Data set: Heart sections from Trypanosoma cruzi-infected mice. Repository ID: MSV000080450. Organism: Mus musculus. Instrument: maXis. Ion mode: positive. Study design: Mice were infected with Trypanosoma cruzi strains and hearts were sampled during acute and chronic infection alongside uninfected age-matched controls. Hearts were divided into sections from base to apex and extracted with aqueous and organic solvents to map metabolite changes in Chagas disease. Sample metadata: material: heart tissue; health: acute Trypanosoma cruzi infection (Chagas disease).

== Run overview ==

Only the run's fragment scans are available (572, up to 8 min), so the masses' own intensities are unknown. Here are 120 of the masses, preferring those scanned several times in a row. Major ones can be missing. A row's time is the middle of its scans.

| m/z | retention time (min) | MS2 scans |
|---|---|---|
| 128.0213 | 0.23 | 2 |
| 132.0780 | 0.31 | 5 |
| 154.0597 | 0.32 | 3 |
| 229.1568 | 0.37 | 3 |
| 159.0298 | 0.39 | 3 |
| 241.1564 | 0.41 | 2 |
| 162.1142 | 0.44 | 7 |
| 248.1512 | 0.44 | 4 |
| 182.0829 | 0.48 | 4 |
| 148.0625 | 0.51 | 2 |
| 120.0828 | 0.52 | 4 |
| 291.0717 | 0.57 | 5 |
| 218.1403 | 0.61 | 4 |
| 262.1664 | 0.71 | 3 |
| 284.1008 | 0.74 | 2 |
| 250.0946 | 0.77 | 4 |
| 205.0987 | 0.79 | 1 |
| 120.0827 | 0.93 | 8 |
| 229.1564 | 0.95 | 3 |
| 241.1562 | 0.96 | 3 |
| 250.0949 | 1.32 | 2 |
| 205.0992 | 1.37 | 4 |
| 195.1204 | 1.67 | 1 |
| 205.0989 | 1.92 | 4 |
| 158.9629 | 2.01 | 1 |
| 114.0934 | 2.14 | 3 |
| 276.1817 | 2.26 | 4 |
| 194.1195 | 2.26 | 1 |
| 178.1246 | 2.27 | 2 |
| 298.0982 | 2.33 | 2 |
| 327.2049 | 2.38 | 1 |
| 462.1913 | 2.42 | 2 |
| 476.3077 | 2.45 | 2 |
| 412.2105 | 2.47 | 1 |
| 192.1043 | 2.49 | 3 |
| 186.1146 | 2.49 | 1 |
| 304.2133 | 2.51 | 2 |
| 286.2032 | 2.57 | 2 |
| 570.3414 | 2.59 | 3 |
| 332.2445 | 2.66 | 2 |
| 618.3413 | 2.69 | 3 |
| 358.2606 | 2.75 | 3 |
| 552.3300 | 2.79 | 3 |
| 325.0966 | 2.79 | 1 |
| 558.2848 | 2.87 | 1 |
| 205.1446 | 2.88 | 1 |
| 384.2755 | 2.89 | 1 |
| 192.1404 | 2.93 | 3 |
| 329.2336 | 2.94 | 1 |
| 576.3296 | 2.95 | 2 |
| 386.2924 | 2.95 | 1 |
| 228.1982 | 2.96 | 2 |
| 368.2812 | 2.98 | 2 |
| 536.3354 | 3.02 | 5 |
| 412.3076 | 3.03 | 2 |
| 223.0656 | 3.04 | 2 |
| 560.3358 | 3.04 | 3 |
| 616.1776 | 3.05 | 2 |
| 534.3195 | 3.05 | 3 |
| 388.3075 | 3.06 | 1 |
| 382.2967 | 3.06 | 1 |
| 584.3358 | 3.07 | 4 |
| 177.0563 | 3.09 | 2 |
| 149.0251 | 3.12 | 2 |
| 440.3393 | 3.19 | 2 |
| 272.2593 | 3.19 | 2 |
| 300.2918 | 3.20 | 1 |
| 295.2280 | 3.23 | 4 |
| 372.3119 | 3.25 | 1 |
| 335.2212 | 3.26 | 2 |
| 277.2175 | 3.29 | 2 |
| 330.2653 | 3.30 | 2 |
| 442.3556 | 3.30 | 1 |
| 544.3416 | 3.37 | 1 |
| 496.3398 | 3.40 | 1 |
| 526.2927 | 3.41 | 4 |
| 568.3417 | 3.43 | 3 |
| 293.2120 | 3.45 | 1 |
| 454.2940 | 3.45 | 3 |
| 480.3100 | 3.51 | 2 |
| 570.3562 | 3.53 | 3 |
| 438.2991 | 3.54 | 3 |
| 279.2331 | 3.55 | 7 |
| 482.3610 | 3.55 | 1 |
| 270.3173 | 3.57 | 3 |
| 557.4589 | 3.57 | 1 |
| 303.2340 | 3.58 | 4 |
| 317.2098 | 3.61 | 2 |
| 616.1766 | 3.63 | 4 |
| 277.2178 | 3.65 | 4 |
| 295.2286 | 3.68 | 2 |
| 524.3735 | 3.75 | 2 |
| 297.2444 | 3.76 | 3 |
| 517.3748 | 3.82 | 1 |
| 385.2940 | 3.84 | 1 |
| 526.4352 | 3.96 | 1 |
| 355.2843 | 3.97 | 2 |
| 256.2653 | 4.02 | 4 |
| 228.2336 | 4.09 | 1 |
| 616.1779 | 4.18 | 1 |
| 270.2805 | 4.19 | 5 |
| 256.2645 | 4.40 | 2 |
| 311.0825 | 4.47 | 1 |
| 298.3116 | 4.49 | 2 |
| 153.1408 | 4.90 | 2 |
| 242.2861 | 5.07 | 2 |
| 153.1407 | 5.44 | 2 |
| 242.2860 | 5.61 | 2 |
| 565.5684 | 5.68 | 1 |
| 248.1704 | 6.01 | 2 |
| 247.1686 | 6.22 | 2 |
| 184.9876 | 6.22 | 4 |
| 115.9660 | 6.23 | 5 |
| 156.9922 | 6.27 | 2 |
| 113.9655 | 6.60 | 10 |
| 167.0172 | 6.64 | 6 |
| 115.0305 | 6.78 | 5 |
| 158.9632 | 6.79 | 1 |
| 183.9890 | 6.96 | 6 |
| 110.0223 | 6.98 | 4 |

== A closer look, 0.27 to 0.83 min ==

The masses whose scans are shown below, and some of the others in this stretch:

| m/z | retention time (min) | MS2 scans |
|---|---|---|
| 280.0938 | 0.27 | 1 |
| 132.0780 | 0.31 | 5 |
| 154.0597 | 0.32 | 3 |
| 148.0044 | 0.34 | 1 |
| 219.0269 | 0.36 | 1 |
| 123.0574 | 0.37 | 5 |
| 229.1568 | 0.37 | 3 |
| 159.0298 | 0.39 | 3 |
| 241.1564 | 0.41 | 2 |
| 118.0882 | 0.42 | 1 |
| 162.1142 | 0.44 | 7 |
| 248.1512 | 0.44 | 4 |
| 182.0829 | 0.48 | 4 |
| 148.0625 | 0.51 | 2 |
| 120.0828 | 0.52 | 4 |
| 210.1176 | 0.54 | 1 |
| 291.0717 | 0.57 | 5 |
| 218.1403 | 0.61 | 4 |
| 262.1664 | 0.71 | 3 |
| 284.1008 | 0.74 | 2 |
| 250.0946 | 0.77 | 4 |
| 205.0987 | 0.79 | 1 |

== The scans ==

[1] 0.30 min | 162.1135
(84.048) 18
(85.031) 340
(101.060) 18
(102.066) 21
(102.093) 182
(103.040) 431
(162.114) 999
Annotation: Ion formula C7H16NO3+; adduct and structure open. This scan alone may not settle the call. Estimated probability 0.97.
Peak assignments: 101.060: C5H9O2+ loss of C2H7NO | 102.093: C5H12NO+ loss of C2H4O2 | 103.040: C4H7O3+ loss of C3H9N | 162.114: C7H16NO3+ precursor

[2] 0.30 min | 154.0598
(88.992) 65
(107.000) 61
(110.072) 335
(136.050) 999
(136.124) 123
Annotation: Tentative composition C4H9N3NaO2+. Estimated probability 0.84.
Peak assignments: 136.050: C4H7N3NaO+ loss of H2O
Chance of each structure for C4H9N3O2 [M+Na]+: Creatine, CN(CC(=O)O)C(=N)N (0.38) | triazinane-4-carboxylic acid, O=C(O)C1CCNNN1 (0.03) | none of these (0.59)

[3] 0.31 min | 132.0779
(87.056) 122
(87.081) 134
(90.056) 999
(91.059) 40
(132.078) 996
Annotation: [M+H]+ of C4H9N3O2, probably Creatine, CN(CC(=O)O)C(=N)N. This scan alone may not settle the call. Estimated probability 0.77.
Peak assignments: 87.056: C3H7N2O+ loss of CH3NO | 90.056: C3H8NO2+ loss of CH2N2 | 132.078: C4H10N3O2+ precursor
Chance of each structure for C4H9N3O2 [M+H]+: Creatine, CN(CC(=O)O)C(=N)N (0.77) | none of these (0.23)

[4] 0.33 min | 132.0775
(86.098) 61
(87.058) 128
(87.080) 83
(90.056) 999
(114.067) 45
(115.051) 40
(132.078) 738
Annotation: [M+H]+ of C4H9N3O2, probably Creatine, CN(CC(=O)O)C(=N)N. Estimated probability 0.86.
Peak assignments: 90.056: C3H8NO2+ loss of CH2N2 | 114.067: C4H8N3O+ loss of H2O | 115.051: C4H7N2O2+ loss of NH3 | 132.078: C4H10N3O2+ precursor
Chance of each structure for C4H9N3O2 [M+H]+: Creatine, CN(CC(=O)O)C(=N)N (0.86) | none of these (0.14)

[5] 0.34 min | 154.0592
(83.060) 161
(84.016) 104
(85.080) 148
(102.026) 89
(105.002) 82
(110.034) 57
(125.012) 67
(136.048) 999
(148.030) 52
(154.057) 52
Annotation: Appears at about the same time as scan 3, and the two masses fit one molecule, C4H9N3O2, as [M+H]+ there and [M+Na]+ here. The ion is then C4H9N3NaO2+.
Peak assignments: 136.048: C4H7N3NaO+ loss of H2O | 154.057: C4H9N3NaO2+ precursor
Chance of each structure for C4H9N3O2 [M+Na]+: Creatine, CN(CC(=O)O)C(=N)N (0.28) | none of these (0.72)

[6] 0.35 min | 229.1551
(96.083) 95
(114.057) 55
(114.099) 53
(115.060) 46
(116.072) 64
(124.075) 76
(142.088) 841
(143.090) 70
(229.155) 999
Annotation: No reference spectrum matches. Formula candidates: C11H21N2O3+ 0.26. By mass alone: 116.072 C5H10NO2+, 114.057 C5H8NO2+.

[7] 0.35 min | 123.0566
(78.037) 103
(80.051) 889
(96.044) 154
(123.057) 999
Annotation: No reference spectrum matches. Formula candidates: C6H7N2O+ 0.64. If right, neutral C6H6N2O, [M+H]+. If C6H7N2O+: fragments: 96.044 C5H6NO+, 80.051 C5H6N+. Neutral losses: HNCO to 80.051.

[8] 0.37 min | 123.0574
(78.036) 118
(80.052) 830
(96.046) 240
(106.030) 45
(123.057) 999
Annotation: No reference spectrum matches. No formula scored well. Neutral losses: HCN to 96.046, HNCO to 80.052, CH3NO to 78.036.

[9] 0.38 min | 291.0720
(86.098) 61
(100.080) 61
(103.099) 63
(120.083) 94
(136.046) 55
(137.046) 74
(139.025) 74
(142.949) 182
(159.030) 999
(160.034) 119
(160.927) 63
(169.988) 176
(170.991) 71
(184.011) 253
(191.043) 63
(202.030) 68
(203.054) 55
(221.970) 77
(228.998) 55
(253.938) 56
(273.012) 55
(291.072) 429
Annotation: Tentatively Inosine, O=c1nc[nH]c2c1ncn2C1OC(CO)C(O)C1O (C10H12N4O5, [M+Na]+). This scan alone may not settle the call. Estimated probability 0.69.
Peak assignments: 203.054: C7H8N4NaO2+ loss of C3H4O3 | 291.072: C10H12N4NaO5+ precursor
Chance of each structure for C10H12N4O5 [M+Na]+: Inosine, O=c1nc[nH]c2c1ncn2C1OC(CO)C(O)C1O (0.69) | Allopurinol riboside, OCC1OC(n2ncc3c(O)ncnc32)C(O)C1O (0.04) | none of these (0.27)

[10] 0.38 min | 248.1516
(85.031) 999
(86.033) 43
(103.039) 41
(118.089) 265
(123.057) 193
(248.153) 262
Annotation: Ion formula C11H22NO5+; adduct and structure open. This scan alone may not settle the call. Much of the strong signal is not assigned to this ion.

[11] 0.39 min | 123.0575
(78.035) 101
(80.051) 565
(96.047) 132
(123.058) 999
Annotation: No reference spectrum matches. No formula scored well. Neutral losses: HCN to 96.047, HNCO to 80.051, CH3NO to 78.035. By mass alone: 80.051 C5H6N+.

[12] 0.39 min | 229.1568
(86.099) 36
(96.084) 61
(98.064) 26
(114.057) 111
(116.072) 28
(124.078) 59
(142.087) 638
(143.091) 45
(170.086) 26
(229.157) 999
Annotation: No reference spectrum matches. Formula candidates: C11H21N2O3+ 0.16. By mass alone: 124.078 C7H10NO+, 114.057 C5H8NO2+.

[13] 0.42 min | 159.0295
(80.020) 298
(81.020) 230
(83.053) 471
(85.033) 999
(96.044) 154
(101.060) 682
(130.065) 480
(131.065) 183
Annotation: Tentative composition C6H7O5+. This spectrum alone may not be enough to confirm it. Much of the strong signal is not assigned to this ion.

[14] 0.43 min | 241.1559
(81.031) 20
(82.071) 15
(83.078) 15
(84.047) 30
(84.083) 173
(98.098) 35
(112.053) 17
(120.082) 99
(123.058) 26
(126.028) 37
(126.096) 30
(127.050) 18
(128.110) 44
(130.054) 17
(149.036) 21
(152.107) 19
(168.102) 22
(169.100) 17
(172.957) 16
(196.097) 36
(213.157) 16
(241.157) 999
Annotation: Tentative composition C12H21N2O3+. This scan alone may not settle the call.

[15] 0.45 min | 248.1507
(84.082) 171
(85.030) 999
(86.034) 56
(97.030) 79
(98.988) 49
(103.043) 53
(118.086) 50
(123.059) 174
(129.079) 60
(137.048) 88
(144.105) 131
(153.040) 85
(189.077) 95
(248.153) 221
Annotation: A weak lead: CAR 4:0;O, C11H21NO5, [M+H]+. Estimated probability 0.67.
Peak assignments: 84.082: C5H10N+ loss of C6H12O5 | 85.030: C4H5O2+ loss of C7H17NO3 | 97.030: C5H5O2+ | 118.086: C5H12NO2+ loss of C6H10O3 | 189.077: C8H13O5+ loss of C3H9N

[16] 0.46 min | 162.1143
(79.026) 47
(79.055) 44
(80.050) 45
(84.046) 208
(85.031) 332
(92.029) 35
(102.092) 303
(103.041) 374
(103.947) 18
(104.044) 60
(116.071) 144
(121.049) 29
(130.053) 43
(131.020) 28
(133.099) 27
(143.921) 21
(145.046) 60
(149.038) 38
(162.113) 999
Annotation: Ion formula C7H16NO3+; adduct and structure open. This scan alone may not settle the call.

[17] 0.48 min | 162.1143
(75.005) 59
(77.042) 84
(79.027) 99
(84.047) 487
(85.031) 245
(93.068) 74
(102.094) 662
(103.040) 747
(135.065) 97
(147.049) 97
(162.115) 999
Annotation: Ion formula C7H16NO3+; adduct and structure open. This scan alone may not settle the call.

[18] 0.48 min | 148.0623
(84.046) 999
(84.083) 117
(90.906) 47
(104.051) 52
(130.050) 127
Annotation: Tentatively glutamic acid, NC(CCC(=O)O)C(=O)O (C5H9NO4, [M+H]+). Estimated probability 0.66.
Peak assignments: 84.046: C4H6NO+ loss of CH2O2 + H2O | 130.050: C5H8NO3+ loss of H2O
Chance of each structure for C5H9NO4 [M+H]+: glutamic acid, NC(CCC(=O)O)C(=O)O (0.66) | 4-amino-4-(dioxiran-3-yl)butanoic acid, NC(CCC(=O)O)C1OO1 (0.03) | none of these (0.31)

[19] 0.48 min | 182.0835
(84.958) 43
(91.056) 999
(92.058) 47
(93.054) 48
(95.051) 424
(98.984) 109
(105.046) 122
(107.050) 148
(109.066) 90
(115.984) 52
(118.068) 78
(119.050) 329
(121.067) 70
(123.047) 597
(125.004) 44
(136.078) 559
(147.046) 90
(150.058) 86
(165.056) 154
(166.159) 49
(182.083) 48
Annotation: Ion formula C9H12NO3+; adduct and structure open. This scan alone may not settle the call. Much of the strong signal is not assigned to this ion.

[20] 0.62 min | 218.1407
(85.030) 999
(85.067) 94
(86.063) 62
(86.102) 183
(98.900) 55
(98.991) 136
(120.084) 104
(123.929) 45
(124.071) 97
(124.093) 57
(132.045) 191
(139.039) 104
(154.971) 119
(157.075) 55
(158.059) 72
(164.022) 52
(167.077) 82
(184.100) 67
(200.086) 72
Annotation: Ion formula C10H20NO4+; adduct and structure open. This scan alone may not settle the call. Estimated probability 0.90.
Peak assignments: 85.030: C4H5O2+ loss of C6H15NO2

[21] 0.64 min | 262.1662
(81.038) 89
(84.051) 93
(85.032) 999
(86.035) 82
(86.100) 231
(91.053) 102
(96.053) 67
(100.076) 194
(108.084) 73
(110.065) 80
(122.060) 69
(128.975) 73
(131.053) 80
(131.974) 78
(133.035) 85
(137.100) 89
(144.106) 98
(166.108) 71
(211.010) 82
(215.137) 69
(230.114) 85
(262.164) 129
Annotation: Tentative composition C12H24NO5+. Much of the strong signal is not assigned to this ion.

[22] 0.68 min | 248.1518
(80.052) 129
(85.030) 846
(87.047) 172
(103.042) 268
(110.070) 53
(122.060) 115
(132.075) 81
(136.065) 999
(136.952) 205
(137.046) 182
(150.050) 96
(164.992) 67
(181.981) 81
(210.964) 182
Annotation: Ion formula C11H22NO5+; adduct and structure open. This scan alone may not settle the call. Much of the strong signal is not assigned to this ion.

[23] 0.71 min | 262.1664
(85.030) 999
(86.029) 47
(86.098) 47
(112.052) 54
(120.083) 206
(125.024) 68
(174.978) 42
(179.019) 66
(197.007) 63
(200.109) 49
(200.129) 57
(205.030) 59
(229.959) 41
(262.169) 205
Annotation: Tentative composition C12H24NO5+. This scan alone may not settle the call. Estimated probability 0.88.
Peak assignments: 85.030: C4H5O2+ loss of C8H19NO3 | 86.098: C5H12N+ loss of C7H12O5 | 125.024: C6H5O3+ | 200.129: C10H18NO3+ loss of C2H6O2

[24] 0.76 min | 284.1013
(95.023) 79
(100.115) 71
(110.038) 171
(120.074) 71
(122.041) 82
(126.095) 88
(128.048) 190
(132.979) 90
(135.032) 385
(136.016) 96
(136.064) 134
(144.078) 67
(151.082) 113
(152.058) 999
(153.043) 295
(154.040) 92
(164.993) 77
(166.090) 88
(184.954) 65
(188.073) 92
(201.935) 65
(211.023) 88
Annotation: Tentatively Guanosine, Nc1nc2c(ncn2C2OC(CO)C(O)C2O)c(=O)[nH]1 or a related isomer (C10H13N5O5, [M+H]+). Estimated probability 0.56. Class: Purine nucleosides.
Peak assignments: 95.023: C4H3N2O+ loss of C6H11N3O4
Chance of each structure for C10H13N5O5 [M+H]+: Guanosine, Nc1nc2c(ncn2C2OC(CO)C(O)C2O)c(=O)[nH]1 (0.22) | 7-beta-Ribofuranosylguanine, Nc1nc2ncn(C3OC(CO)C(O)C3O)c2c(=O)[nH]1 (0.04) | Nc1nc2c(ncn2C2(O)C(O)COC2CO)c(=O)[nH]1 (0.03) | none of these (0.71)

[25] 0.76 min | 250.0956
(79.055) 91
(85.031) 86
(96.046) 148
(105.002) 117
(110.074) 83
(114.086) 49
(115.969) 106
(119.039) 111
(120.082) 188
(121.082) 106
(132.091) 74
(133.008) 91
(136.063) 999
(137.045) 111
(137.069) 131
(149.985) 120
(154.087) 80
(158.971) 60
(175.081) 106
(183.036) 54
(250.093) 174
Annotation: C10H12N5O3+; most likely C10H11N5O3 as [M+H]+. No structure assigned. This scan alone may not settle the call. Estimated probability 0.74.
Peak assignments: 79.055: C6H7+ loss of C4H5N5O3 | 96.046: C5H6NO+ loss of C5H6N4O2 | 120.082: C8H10N+ loss of C2H2N4O3 | 137.045: C5H5N4O+ loss of C5H7NO2 | 154.087: C8H12NO2+ loss of C2N4O | 250.093: C10H12N5O3+ precursor

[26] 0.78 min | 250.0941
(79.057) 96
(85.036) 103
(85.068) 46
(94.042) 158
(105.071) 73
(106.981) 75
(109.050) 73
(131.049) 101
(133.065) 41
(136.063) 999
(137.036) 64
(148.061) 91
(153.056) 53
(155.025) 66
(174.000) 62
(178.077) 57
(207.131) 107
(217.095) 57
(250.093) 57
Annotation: C10H12N5O3+; most likely C10H11N5O3 as [M+H]+. No structure assigned. This scan alone may not settle the call. Estimated probability 0.75.
Peak assignments: 109.050: C4H5N4+ loss of C6H7NO3 | 136.063: C5H6N5+ loss of C5H6O3 | 137.036: C6H5N2O2+ loss of C4H7N3O | 148.061: C6H6N5+ loss of C4H6O3 | 250.093: C10H12N5O3+ precursor

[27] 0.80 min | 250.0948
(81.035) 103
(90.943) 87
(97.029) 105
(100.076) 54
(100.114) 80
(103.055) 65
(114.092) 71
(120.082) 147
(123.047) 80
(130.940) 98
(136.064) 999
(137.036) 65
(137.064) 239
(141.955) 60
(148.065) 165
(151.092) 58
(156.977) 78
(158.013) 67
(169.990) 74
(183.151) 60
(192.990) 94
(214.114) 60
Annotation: Tentative composition C10H12N5O3+. Estimated probability 0.66.
Peak assignments: 81.035: C5H5O+ loss of C5H7N5O2 | 97.029: C5H5O2+ loss of C5H7N5O | 120.082: C8H10N+ loss of C2H2N4O3 | 137.036: C6H5N2O2+ loss of C4H7N3O

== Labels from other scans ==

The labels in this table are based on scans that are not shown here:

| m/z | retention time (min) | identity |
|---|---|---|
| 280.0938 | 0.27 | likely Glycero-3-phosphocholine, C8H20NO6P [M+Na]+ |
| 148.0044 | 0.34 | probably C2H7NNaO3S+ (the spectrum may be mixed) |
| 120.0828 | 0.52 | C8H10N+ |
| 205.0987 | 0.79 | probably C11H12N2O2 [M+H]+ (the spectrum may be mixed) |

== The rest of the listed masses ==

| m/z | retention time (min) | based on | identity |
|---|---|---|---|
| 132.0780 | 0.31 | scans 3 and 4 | likely Creatine, C4H9N3O2 [M+H]+ |
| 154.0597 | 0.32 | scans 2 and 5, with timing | probably [M+Na]+ of the molecule that gives 132.0780 (likely Creatine) |
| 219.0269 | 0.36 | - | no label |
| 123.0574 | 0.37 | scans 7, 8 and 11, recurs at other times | no label (perhaps background, or a peak's tail) |
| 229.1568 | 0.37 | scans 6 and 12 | no label |
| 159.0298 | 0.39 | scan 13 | tentatively C6H7O5+ (the spectrum may be mixed) |
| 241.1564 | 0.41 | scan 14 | tentatively C12H21N2O3+ |
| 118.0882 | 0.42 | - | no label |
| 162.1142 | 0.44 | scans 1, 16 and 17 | probably C7H16NO3+ |
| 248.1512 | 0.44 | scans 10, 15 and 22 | tentatively CAR 4:0;O, C11H21NO5 [M+H]+ |
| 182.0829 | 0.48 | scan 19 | probably C9H12NO3+ (the spectrum may be mixed) |
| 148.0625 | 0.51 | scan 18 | tentatively glutamic acid, C5H9NO4 [M+H]+ |
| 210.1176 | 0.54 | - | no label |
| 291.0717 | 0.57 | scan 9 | tentatively Inosine, C10H12N4O5 [M+Na]+ |
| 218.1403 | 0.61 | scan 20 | probably C10H20NO4+ |
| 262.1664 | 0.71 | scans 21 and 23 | tentatively C12H24NO5+ (the spectrum may be mixed) |
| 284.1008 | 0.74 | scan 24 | tentatively Guanosine or an isomer, C10H13N5O5 [M+H]+ |
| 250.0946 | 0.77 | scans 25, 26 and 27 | probably C10H11N5O3 [M+H]+ |

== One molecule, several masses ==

- At 0.31 min, 2 masses probably come from one molecule, likely Creatine (C4H9N3O2): 132.0780 [M+H]+ and 154.0597 [M+Na]+.